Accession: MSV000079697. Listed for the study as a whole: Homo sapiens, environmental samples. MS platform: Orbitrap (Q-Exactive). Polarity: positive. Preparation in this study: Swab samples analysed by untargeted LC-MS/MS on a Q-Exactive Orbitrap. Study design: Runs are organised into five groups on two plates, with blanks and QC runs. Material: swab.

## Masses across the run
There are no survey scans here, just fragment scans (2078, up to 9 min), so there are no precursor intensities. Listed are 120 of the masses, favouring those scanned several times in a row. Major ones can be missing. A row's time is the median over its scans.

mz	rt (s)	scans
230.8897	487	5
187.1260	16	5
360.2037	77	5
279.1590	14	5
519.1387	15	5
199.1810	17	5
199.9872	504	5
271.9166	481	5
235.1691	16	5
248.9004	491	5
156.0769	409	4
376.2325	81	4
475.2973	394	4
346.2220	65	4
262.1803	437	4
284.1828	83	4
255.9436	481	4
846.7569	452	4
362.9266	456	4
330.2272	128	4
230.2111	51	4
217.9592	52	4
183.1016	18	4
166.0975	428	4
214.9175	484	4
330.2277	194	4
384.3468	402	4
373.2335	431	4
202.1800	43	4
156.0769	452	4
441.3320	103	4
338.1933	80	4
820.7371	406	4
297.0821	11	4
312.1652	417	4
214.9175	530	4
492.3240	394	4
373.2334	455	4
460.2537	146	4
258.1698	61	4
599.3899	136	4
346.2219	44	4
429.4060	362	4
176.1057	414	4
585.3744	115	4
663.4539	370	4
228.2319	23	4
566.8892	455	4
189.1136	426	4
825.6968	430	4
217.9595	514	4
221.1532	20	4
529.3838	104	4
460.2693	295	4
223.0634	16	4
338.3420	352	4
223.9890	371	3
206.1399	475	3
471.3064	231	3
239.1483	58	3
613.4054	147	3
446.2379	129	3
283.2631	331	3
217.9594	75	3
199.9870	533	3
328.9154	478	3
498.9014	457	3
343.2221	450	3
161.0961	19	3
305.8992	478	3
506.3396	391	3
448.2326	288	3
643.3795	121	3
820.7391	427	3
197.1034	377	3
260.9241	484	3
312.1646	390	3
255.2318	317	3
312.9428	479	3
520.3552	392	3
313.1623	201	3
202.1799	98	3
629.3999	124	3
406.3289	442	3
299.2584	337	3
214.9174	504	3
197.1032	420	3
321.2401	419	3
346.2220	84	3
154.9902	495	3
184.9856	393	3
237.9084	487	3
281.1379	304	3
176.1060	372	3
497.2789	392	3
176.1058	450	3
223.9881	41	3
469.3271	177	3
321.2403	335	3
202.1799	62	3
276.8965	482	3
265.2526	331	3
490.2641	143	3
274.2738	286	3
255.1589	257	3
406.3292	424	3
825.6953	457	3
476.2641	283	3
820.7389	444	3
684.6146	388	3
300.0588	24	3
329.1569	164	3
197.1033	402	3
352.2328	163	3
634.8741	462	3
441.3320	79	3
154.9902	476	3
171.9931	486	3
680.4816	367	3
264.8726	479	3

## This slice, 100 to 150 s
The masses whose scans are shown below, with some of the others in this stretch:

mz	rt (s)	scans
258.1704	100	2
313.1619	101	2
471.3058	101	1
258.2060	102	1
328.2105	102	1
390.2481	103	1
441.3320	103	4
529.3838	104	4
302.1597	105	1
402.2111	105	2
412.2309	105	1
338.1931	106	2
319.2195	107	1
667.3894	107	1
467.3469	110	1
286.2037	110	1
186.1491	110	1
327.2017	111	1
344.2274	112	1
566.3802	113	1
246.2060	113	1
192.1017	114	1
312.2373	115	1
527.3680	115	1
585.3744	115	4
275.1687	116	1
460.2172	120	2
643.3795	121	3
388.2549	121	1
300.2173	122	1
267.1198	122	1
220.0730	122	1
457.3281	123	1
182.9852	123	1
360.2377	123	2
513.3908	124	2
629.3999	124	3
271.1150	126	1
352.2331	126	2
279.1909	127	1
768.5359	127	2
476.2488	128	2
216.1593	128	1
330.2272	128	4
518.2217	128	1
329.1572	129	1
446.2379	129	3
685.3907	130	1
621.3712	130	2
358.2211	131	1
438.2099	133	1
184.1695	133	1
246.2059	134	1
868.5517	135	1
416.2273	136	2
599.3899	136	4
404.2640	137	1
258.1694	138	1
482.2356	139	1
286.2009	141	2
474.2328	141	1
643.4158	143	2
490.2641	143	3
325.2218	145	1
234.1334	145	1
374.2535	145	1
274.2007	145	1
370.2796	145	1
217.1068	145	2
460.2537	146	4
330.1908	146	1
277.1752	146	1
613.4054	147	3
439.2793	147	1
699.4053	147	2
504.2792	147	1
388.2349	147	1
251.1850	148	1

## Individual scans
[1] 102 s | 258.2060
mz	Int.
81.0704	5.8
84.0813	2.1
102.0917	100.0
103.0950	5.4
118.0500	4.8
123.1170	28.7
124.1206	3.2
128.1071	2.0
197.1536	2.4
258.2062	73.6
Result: C14H28NO3+; most likely C14H27NO3 as [M+H]+. No structure assigned. (p = 0.77).
Peak assignments:
258.2062 C14H28NO3+ precursor
118.0500 C4H8NO3+
102.0917 C5H12NO+
81.0704 C6H9+
Chance of each structure for C14H27NO3 [M+H]+:
6% CCC(=O)OC1CC(C)(C)N(CCO)C(C)(C)C1 (in silico)
6% CCOC(=O)C1CC(C)(C)N(CCO)C(C)(C)C1
88% not listed

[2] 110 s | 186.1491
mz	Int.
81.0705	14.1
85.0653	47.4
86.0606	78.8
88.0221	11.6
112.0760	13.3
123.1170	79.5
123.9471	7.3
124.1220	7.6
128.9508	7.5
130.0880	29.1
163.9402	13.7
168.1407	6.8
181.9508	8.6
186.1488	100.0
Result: Composition C10H20NO2+; not identified further. (p = 1.00).
Peak assignments:
186.1488 C10H20NO2+ precursor
112.0760 C6H10NO+ (loss of C4H10O)
86.0606 C4H8NO+
85.0653 C5H9O+
81.0705 C6H9+

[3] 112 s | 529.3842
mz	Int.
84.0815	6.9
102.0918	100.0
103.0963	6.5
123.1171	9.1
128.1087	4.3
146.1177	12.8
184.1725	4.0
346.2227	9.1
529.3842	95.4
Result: C28H53N2O7+; most likely C28H52N2O7 as [M+H]+. No structure assigned. (p = 0.93).
Peak assignments:
529.3842 C28H53N2O7+ precursor
346.2227 C17H32NO6+
146.1177 C7H16NO2+
102.0918 C5H12NO+
84.0815 C5H10N+

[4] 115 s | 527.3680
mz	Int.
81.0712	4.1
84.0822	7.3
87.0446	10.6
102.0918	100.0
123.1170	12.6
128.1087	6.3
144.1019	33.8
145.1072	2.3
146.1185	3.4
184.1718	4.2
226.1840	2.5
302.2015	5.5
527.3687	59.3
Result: C28H51N2O7+; most likely C28H50N2O7 as [M+H]+. No structure assigned. (p = 0.91).
Peak assignments:
527.3687 C28H51N2O7+ precursor
144.1019 C7H14NO2+
102.0918 C5H12NO+
87.0446 C4H7O2+
Chance of each structure for C28H50N2O7 [M+H]+:
13% CC(=O)OCCN1C(C)(C)CC(OC(=O)CCC(=O)OC2CC(C)(C)N(CCO)C(C)(C)C2)CC1(C)C (in silico)
87% not listed

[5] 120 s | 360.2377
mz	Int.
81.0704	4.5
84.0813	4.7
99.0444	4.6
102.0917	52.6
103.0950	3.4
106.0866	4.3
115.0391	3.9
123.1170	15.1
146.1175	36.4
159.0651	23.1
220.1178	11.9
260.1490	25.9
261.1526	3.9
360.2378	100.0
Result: C18H34NO6+; most likely C18H33NO6 as [M+H]+. No structure assigned. (p = 0.99). Likely class: Fatty Acyls.
Peak assignments:
360.2378 C18H34NO6+ precursor
260.1490 C12H22NO5+
220.1178 C9H18NO5+
159.0651 C7H11O4+
146.1175 C7H16NO2+
115.0391 C5H7O3+
106.0866 C4H12NO2+
102.0917 C5H12NO+
99.0444 C5H7O2+
84.0813 C5H10N+
81.0704 C6H9+
Chance of each structure for C18H33NO6 [M+H]+:
13% COC(=O)CCC(=O)OCCOCCN1C(C)(C)CC(O)CC1(C)C (in silico)
7% COC(=O)CCC(=O)OC1CC(C)(C)N(OCC(C)(C)O)C(C)(C)C1
80% not listed

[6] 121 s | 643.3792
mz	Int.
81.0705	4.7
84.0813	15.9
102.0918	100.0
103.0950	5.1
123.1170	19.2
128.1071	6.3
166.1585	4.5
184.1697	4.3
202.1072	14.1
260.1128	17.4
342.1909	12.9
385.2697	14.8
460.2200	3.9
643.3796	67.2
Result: Formula candidates: C32H55N2O11+, score 0.23. By mass alone: 128.1071 C7H14NO+, 102.0918 C5H12NO+, 84.0813 C5H10N+. Possible markers: 84.0813 (lysine or pipecolate immonium).

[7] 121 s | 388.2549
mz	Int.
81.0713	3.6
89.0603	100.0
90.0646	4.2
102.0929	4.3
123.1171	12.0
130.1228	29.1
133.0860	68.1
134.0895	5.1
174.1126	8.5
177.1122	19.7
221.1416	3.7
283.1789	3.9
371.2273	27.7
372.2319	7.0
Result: Composition C16H38NO9+; not identified further. (p = 0.94). Likely class: Organooxygen compounds.
Peak assignments:
371.2273 C16H35O9+ (loss of NH3)
177.1122 C8H17O4+
174.1126 C8H16NO3+
133.0860 C6H13O3+
89.0603 C4H9O2+

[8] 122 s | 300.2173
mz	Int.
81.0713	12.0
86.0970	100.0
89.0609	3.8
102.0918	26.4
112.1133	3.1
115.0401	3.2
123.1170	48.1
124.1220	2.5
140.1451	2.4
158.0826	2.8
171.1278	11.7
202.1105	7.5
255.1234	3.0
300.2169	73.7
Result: Formula candidates: C16H30NO4+, score 0.63. The first would be C16H29NO4 as [M+H]+. Under C16H30NO4+: fragment formulas: 102.0918 C5H12NO+, 86.0970 C5H12N+.

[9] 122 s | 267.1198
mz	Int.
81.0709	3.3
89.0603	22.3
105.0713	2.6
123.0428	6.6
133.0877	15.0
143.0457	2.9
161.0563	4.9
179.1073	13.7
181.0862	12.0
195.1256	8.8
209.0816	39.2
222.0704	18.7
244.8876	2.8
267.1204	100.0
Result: Tentative composition C12H20NaO5+.

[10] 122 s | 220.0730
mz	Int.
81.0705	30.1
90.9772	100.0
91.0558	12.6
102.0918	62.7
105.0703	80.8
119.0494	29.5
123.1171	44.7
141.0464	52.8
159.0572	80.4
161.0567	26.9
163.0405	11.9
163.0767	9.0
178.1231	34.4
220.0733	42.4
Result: By mass alone: 105.0703 C8H9+, 102.0918 C5H12NO+, 81.0705 C6H9+.

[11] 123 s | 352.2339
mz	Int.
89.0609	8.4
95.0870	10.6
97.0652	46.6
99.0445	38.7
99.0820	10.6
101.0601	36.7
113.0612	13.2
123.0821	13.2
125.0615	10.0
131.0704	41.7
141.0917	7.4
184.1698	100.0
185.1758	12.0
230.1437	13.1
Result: Composition C16H34NO7+; not identified further. A better scan would help confirm this. (p = 0.91).
Peak assignments:
184.1698 C11H22NO+
141.0917 C8H13O2+
131.0704 C6H11O3+
101.0601 C5H9O2+
99.0445 C5H7O2+
97.0652 C6H9O+
89.0609 C4H9O2+

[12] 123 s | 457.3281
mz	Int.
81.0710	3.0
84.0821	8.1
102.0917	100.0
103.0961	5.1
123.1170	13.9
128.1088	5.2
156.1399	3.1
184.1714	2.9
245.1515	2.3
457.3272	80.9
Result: By mass alone: 102.0917 C5H12NO+.

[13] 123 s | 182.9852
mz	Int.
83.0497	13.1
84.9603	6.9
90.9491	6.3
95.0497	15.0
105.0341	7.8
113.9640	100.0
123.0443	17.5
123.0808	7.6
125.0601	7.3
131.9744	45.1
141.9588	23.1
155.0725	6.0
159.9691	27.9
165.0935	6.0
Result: Reads as iron adduct ion (FeC5H7N2O2+). (p = 0.93)

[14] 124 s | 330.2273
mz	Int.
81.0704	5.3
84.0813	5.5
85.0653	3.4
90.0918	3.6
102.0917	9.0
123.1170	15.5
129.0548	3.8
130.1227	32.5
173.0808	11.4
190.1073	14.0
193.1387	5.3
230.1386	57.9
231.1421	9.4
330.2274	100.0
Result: C17H32NO5+; most likely C17H31NO5 as [M+H]+. No structure assigned. (p = 0.80).
Peak assignments:
330.2274 C17H32NO5+ precursor
230.1386 C11H20NO4+
190.1073 C8H16NO4+
173.0808 C8H13O4+
130.1227 C7H16NO+
129.0548 C6H9O3+
102.0917 C5H12NO+
90.0918 C4H12NO+
85.0653 C5H9O+
84.0813 C5H10N+
81.0704 C6H9+
Chance of each structure for C17H31NO5 [M+H]+:
15% CCOC(=O)CCC(=O)OCCN1C(C)(C)CC(O)CC1(C)C (in silico)
9% CCOC(=O)CCC(=O)OC(C)N1C(C)(C)CC(O)CC1(C)C
76% not listed

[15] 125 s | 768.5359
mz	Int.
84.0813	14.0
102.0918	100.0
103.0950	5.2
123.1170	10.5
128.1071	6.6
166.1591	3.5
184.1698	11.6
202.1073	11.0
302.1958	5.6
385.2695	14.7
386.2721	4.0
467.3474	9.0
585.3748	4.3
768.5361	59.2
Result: By mass alone: 128.1071 C7H14NO+, 102.0918 C5H12NO+, 84.0813 C5H10N+.

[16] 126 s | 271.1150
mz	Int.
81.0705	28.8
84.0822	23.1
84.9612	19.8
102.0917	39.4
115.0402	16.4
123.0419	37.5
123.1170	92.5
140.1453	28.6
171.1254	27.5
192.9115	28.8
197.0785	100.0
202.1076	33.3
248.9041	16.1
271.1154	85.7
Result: By mass alone: 102.0917 C5H12NO+, 81.0705 C6H9+.

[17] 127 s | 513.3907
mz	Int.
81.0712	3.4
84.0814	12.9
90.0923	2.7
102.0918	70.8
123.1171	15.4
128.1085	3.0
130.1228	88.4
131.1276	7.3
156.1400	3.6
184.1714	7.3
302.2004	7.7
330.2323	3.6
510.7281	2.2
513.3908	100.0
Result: C28H53N2O6+; most likely C28H52N2O6 as [M+H]+. No structure assigned. A better scan would help confirm this. (p = 0.73).
Peak assignments:
513.3908 C28H53N2O6+ precursor
130.1228 C7H16NO+
102.0918 C5H12NO+
84.0814 C5H10N+

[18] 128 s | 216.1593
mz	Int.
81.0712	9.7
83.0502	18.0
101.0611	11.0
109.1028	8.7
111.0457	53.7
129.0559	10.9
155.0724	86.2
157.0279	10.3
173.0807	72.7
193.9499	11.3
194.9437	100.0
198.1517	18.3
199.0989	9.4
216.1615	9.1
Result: Composition C11H22NO3+; not identified further. A better scan would help confirm this. Much of the strong signal is not assigned to this ion.

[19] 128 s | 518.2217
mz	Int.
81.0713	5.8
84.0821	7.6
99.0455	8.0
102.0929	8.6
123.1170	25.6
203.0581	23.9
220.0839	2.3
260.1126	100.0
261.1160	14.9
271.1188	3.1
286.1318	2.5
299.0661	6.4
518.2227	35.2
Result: Reads as siloxane background ion. A better scan would help confirm this. (p = 0.93)

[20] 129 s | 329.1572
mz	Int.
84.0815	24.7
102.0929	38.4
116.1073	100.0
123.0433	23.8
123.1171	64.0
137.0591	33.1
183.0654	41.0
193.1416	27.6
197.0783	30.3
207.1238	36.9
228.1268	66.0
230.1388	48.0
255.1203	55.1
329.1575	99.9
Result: By mass alone: 116.1073 C6H14NO+, 84.0815 C5H10N+. Possible markers: 84.0815 (lysine or pipecolate immonium).

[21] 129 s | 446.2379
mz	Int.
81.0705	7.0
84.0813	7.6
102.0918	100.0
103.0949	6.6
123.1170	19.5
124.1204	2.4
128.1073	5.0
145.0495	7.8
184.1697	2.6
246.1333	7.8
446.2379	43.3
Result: Tentative composition C21H36NO9+. (p = 0.52).
Peak assignments:
446.2379 C21H36NO9+ precursor
145.0495 C6H9O4+
128.1073 C7H14NO+
102.0918 C5H12NO+
84.0813 C5H10N+
81.0705 C6H9+
Chance of each structure for C21H35NO9 [M+H]+:
21% CC1(C)CC(OC(=O)CCC(=O)OCCOC(=O)CCC(=O)O)CC(C)(C)N1CCO (in silico)
79% not listed

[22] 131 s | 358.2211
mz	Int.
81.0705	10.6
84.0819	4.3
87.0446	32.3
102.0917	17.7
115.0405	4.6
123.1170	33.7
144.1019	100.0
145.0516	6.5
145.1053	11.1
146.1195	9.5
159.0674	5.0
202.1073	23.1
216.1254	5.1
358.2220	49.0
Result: Composition C18H32NO6+; not identified further. (p = 0.91).
Peak assignments:
358.2220 C18H32NO6+ precursor
202.1073 C9H16NO4+
144.1019 C7H14NO2+
102.0917 C5H12NO+
87.0446 C4H7O2+
84.0819 C5H10N+
81.0705 C6H9+

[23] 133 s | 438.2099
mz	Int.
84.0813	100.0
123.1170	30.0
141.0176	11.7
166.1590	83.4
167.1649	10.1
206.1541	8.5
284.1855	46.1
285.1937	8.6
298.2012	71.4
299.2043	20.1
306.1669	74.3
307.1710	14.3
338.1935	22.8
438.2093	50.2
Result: C20H33NNaO8+; most likely C20H33NO8 as [M+Na]+. No structure assigned. (p = 0.98).
Peak assignments:
438.2093 C20H33NNaO8+ precursor
338.1935 C16H29NNaO5+
298.2012 C16H28NO4+
284.1855 C15H26NO4+
206.1541 C13H20NO+
166.1590 C11H20N+
84.0813 C5H10N+

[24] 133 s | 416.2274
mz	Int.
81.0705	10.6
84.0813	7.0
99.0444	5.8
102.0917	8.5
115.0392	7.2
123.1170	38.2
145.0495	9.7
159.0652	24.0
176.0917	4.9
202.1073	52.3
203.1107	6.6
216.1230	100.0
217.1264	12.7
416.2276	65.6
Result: Elutes with scan 23, and the two masses fit one molecule, C20H33NO8, as [M+Na]+ there and [M+H]+ here. The ion is then C20H34NO8+.
Peak assignments:
416.2276 C20H34NO8+ precursor
216.1230 C10H18NO4+
202.1073 C9H16NO4+
176.0917 C7H14NO4+
159.0652 C7H11O4+
145.0495 C6H9O4+
115.0392 C5H7O3+
102.0917 C5H12NO+
99.0444 C5H7O2+
84.0813 C5H10N+
81.0705 C6H9+
Chance of each structure for C20H33NO8 [M+H]+:
17% COC(=O)CCC(=O)OCCN1C(C)(C)CC(OC(=O)CCC(=O)O)CC1(C)C (in silico)
83% not listed

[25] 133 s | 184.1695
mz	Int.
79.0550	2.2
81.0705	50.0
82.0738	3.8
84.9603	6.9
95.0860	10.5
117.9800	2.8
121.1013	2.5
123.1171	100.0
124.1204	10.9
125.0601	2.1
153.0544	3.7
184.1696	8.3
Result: Composition C11H22NO+; not identified further. (p = 0.98).
Peak assignments:
184.1696 C11H22NO+ precursor
95.0860 C7H11+ (loss of C4H11NO)
81.0705 C6H9+

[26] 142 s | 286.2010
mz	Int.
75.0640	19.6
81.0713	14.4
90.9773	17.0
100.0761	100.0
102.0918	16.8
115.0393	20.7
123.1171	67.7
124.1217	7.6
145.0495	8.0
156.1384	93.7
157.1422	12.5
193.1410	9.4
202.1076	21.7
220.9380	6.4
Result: Composition C15H28NO4+; not identified further. (p = 0.99).
Peak assignments:
202.1076 C9H16NO4+ (loss of C6H12)
156.1384 C9H18NO+
145.0495 C6H9O4+
115.0393 C5H7O3+
102.0918 C5H12NO+
100.0761 C5H10NO+

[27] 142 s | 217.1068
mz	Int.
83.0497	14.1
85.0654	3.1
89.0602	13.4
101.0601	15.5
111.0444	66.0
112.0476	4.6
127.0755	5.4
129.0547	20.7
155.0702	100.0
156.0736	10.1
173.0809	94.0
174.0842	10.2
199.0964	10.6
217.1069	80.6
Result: Composition C10H17O5+; not identified further. (p = 0.99).
Peak assignments:
217.1069 C10H17O5+ precursor
199.0964 C10H15O4+ (loss of H2O)
173.0809 C8H13O4+ (loss of C2H4O)
155.0702 C8H11O3+ (loss of C2H6O2)
129.0547 C6H9O3+ (loss of C4H8O2)
127.0755 C7H11O2+ (loss of C3H6O3)
111.0444 C6H7O2+
101.0601 C5H9O2+
89.0602 C4H9O2+
83.0497 C5H7O+

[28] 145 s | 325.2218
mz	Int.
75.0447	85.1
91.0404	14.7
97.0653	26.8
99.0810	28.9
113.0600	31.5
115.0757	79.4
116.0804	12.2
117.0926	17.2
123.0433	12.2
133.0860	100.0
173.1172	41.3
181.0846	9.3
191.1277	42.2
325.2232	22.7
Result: C15H33O7+; most likely C15H32O7 as [M+H]+. No structure assigned. (p = 0.96).
Peak assignments:
325.2232 C15H33O7+ precursor
191.1277 C9H19O4+
173.1172 C9H17O3+
133.0860 C6H13O3+
115.0757 C6H11O2+
113.0600 C6H9O2+
99.0810 C6H11O+
97.0653 C6H9O+
75.0447 C3H7O2+
Chance of each structure for C15H32O7 [M+H]+:
12% CC(O)COCC(COCC(C)OCC(C)O)OCC(C)O
5% CC(O)COC(C)COCC(O)COC(C)COC(C)CO
83% not listed

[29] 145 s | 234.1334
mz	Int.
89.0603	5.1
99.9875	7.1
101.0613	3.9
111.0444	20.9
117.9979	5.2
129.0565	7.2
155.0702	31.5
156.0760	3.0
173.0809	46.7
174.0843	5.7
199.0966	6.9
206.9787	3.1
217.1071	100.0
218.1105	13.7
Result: Composition C10H20NO5+; not identified further. (p = 1.00).
Peak assignments:
217.1071 C10H17O5+ (loss of NH3)
199.0966 C10H15O4+ (loss of H2O + NH3)
173.0809 C8H13O4+ (loss of C2H7NO)
155.0702 C8H11O3+
111.0444 C6H7O2+
89.0603 C4H9O2+

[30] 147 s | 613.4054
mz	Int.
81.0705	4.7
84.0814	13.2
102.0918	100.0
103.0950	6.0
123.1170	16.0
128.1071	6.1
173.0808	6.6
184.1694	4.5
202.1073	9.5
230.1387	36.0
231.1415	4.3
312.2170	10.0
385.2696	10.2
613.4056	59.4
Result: C32H57N2O9+; most likely C32H56N2O9 as [M+H]+. No structure assigned. (p = 0.75). Likely class: Carboxylic acids and derivatives.
Peak assignments:
613.4056 C32H57N2O9+ precursor
385.2696 C20H37N2O5+
312.2170 C17H30NO4+
230.1387 C11H20NO4+
202.1073 C9H16NO4+
184.1694 C11H22NO+
173.0808 C8H13O4+
128.1071 C7H14NO+
102.0918 C5H12NO+
84.0814 C5H10N+
81.0705 C6H9+
Chance of each structure for C32H56N2O9 [M+H]+:
16% CCOC(=O)CCC(=O)OCCN1C(C)(C)CC(OC(=O)CCC(=O)OC2CC(C)(C)N(CCO)C(C)(C)C2)CC1(C)C (in silico)
84% not listed

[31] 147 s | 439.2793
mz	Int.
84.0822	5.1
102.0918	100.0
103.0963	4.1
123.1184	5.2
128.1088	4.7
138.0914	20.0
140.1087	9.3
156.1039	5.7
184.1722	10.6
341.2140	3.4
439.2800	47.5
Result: By mass alone: 138.0914 C8H12NO+, 102.0918 C5H12NO+.

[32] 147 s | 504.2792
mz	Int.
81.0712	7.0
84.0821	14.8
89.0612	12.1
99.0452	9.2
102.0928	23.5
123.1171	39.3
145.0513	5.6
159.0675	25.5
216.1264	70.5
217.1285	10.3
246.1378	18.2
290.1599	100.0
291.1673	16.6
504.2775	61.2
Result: By mass alone: 145.0513 C7H5N4+.

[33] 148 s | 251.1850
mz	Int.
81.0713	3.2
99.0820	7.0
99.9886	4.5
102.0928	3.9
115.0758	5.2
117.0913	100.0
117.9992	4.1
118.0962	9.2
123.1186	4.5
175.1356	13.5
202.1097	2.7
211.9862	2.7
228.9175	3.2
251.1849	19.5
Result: C12H27O5+; most likely C12H26O5 as [M+H]+. No structure assigned. A better scan would help confirm this. (p = 0.92).
Peak assignments:
251.1849 C12H27O5+ precursor
117.0913 C6H13O2+
115.0758 C6H11O2+

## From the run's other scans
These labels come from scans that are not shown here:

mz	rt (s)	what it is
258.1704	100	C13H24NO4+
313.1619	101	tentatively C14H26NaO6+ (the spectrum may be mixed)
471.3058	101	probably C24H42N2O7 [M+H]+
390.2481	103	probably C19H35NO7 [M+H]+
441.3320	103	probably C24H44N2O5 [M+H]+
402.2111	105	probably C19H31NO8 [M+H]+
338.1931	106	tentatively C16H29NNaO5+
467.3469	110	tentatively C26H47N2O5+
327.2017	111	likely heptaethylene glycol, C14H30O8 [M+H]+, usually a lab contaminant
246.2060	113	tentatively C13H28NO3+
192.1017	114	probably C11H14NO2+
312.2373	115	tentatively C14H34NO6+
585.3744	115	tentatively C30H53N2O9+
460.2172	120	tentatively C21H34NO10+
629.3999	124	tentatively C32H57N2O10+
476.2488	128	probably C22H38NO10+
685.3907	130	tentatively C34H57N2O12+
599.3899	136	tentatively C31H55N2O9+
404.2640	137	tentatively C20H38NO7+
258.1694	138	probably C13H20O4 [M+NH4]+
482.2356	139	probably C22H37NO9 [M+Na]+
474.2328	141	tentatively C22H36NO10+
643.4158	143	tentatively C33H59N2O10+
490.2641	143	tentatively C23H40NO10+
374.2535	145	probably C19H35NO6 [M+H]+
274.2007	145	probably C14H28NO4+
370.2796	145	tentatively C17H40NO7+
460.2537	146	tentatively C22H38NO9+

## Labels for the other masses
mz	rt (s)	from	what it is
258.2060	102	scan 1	probably C14H27NO3 [M+H]+
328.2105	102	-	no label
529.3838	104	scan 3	probably C28H52N2O7 [M+H]+
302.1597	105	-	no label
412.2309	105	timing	probably [M+Na]+ of the molecule that gives 390.2481 (C19H35NO7)
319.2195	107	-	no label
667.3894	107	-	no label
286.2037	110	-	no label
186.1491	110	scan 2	C10H20NO2+
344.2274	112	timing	probably [M+NH4]+ of the molecule that gives 327.2017 (likely heptaethylene glycol), usually a lab contaminant
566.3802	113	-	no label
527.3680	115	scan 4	probably C28H50N2O7 [M+H]+
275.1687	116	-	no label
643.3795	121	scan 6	no label
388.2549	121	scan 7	C16H38NO9+
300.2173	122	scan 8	no label
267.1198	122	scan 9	tentatively C12H20NaO5+
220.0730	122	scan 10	no label
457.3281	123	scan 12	no label
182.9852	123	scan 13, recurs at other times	probably an iron adduct ion (perhaps background, or a peak's tail)
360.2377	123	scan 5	probably C18H33NO6 [M+H]+
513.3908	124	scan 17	probably C28H52N2O6 [M+H]+
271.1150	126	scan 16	no label
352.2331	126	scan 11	probably C16H34NO7+
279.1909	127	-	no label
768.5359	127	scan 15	no label
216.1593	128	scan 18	probably C11H22NO3+ (the spectrum may be mixed)
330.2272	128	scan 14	probably C17H31NO5 [M+H]+
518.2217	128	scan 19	probably a siloxane background ion
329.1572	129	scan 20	no label
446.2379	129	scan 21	tentatively C21H36NO9+
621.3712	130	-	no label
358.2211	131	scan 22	C18H32NO6+
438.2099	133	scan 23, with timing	probably [M+Na]+ of the molecule that gives 416.2273 (C20H33NO8)
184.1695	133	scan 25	C11H22NO+
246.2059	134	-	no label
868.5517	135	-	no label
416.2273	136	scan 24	probably C20H33NO8 [M+H]+
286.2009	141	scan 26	C15H28NO4+
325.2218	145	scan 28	probably C15H32O7 [M+H]+
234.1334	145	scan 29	C10H20NO5+
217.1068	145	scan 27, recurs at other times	C10H17O5+ (perhaps background, or a peak's tail)
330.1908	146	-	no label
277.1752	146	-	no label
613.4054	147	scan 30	probably C32H56N2O9 [M+H]+
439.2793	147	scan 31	no label
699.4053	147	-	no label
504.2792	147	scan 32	no label
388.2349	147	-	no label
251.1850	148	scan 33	probably C12H26O5 [M+H]+

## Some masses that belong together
- At 103 s, 2 masses probably come from one molecule, C19H35NO7: 390.2481 [M+H]+ and 412.2309 [M+Na]+.
- At 111 s, 2 masses probably come from one molecule, likely heptaethylene glycol (C14H30O8), usually a lab contaminant: 327.2017 [M+H]+ and 344.2274 [M+NH4]+.
- At 136 s, 2 masses probably come from one molecule, C20H33NO8: 416.2273 [M+H]+ and 438.2099 [M+Na]+.